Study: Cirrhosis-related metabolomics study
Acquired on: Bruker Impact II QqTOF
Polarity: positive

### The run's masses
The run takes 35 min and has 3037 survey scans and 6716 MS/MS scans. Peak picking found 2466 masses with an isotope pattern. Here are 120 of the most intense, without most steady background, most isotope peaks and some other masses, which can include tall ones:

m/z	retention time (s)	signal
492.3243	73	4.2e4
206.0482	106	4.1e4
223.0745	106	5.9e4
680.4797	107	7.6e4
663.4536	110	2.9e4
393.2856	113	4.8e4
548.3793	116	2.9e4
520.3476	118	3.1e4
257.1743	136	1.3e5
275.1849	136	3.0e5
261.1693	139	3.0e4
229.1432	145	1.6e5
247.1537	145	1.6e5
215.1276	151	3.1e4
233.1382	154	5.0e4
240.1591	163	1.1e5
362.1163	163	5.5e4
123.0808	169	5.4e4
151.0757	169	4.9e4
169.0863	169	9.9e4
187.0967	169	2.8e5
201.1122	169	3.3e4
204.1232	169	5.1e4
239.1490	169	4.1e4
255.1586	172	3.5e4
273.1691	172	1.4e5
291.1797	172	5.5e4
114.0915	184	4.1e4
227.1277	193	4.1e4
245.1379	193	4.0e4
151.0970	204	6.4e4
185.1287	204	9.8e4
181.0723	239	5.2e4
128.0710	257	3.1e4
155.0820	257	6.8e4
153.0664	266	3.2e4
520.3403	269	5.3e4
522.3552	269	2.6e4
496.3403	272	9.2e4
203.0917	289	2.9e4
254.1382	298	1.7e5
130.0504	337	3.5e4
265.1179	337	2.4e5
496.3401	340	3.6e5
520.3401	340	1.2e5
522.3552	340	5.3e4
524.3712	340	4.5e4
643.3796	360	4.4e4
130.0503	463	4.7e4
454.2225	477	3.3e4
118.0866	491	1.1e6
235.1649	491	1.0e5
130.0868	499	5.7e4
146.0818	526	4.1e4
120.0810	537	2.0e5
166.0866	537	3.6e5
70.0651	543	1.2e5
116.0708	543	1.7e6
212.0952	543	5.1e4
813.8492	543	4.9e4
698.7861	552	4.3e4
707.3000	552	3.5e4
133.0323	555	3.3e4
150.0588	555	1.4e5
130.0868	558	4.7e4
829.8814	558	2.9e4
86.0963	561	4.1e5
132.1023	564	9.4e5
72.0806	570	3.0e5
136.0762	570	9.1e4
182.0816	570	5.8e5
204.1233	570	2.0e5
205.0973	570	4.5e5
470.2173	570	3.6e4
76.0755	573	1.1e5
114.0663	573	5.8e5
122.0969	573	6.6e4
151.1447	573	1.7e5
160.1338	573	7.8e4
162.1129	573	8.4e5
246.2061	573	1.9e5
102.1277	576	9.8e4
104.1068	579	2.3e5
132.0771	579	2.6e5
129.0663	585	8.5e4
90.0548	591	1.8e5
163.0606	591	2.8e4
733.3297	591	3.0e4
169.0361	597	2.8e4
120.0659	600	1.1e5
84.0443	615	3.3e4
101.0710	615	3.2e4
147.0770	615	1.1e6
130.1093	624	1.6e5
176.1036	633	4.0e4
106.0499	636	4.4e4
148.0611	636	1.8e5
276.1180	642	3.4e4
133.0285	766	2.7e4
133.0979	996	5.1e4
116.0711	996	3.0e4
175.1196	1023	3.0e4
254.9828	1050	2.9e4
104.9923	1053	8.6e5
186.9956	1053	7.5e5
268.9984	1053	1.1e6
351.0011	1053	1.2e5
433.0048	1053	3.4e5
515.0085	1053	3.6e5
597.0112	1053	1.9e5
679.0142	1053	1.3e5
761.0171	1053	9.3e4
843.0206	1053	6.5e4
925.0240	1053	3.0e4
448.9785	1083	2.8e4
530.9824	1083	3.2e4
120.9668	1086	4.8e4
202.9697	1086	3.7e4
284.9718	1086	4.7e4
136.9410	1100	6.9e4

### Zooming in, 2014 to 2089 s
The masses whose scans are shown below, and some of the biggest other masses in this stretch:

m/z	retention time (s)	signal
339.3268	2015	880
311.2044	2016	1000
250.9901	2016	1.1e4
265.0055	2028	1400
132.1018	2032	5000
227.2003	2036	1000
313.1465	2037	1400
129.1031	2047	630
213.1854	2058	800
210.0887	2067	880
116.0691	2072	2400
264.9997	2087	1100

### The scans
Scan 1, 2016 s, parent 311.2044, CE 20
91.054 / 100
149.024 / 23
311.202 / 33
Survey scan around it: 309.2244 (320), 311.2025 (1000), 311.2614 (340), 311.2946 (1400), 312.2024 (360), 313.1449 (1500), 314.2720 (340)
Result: The ion is C21H27O2+. A better scan would help confirm this. The spectrum may be mixed.

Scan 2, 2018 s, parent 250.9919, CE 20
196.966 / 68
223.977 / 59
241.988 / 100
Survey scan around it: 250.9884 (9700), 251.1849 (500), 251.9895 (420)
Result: Likely inorganic or metal-containing ion. A better scan would help confirm this.

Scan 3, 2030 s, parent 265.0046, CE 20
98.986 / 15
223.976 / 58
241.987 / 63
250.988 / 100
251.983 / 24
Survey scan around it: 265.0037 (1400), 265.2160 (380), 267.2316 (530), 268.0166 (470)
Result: Likely inorganic or metal-containing ion.

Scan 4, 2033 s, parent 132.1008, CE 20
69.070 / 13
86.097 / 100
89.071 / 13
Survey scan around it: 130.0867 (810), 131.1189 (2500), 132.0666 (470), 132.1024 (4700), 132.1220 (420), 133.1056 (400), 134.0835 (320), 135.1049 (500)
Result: The ion is C6H14NO2+.
Ranked candidates for C6H13NO2 [M+H]+:
  Isoleucine, CCC(C)C(N)C(=O)O (0.14)
  Leucine, CC(C)CC(N)C(=O)O (0.07)
  something else (0.79)

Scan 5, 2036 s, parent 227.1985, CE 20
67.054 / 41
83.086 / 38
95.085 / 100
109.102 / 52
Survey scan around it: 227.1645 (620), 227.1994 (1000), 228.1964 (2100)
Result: Tentative composition C14H27O2+.

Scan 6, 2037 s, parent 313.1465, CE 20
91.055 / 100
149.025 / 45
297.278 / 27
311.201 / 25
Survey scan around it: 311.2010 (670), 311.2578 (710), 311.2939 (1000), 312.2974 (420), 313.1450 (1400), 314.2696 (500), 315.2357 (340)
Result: Tentatively Benzyl butyl phthalate, CCCCOC(=O)c1ccccc1C(=O)OCc1ccccc1 or a related isomer (C19H20O4, [M+H]+).

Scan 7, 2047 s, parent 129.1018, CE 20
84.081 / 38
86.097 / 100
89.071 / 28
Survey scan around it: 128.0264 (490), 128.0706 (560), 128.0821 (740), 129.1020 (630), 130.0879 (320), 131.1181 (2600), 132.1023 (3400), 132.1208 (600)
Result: C6H13N2O+; most likely C6H12N2O as [M+H]+. No structure assigned.
Ranked candidates for C6H12N2O [M+H]+:
  2-imino-3-methylpentanamide, CCC(C)C(=N)C(N)=O (0.07)
  1-ethenyl-1-propylurea, C=CN(CCC)C(N)=O (0.03)
  something else (0.90)

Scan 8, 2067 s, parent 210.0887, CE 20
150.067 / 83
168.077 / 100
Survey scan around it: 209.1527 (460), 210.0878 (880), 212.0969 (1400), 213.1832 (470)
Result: C9H12N3O3+; most likely C9H11N3O3 as [M+H]+. No structure assigned.

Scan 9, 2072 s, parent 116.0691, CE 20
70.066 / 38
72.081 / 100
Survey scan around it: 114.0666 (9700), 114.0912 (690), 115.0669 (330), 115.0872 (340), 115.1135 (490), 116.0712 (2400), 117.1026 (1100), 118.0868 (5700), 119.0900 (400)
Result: C5H10NO2+; most likely C5H9NO2 as [M+H]+. No structure assigned.
Ranked candidates for C5H9NO2 [M+H]+:
  Proline, O=C(O)C1CCCN1 (0.15)
  3,5-dimethyl-1,3-oxazolidin-2-one, CC1CN(C)C(=O)O1 (0.05)
  something else (0.80)

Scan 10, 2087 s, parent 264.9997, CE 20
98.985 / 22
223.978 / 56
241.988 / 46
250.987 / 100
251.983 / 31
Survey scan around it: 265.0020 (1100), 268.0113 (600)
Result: Likely inorganic or metal-containing ion.

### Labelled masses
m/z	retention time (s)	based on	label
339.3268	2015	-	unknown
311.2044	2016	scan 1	probably C21H27O2+ (the spectrum may be mixed)
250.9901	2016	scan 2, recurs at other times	probably an inorganic or metal-containing ion (perhaps background, or a peak's tail)
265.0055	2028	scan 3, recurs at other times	probably an inorganic or metal-containing ion (perhaps background, or a peak's tail)
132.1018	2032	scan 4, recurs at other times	C6H14NO2+ (perhaps background, or a peak's tail)
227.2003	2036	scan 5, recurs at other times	tentatively C14H27O2+ (perhaps background, or a peak's tail)
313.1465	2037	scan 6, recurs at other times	tentatively Benzyl butyl phthalate or an isomer, C19H20O4 [M+H]+, usually a lab contaminant (perhaps background, or a peak's tail)
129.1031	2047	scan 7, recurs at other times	probably C6H12N2O [M+H]+ (perhaps background, or a peak's tail)
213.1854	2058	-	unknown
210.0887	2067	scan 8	probably C9H11N3O3 [M+H]+
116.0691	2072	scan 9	probably C5H9NO2 [M+H]+
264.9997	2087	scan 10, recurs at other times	probably an inorganic or metal-containing ion (perhaps background, or a peak's tail)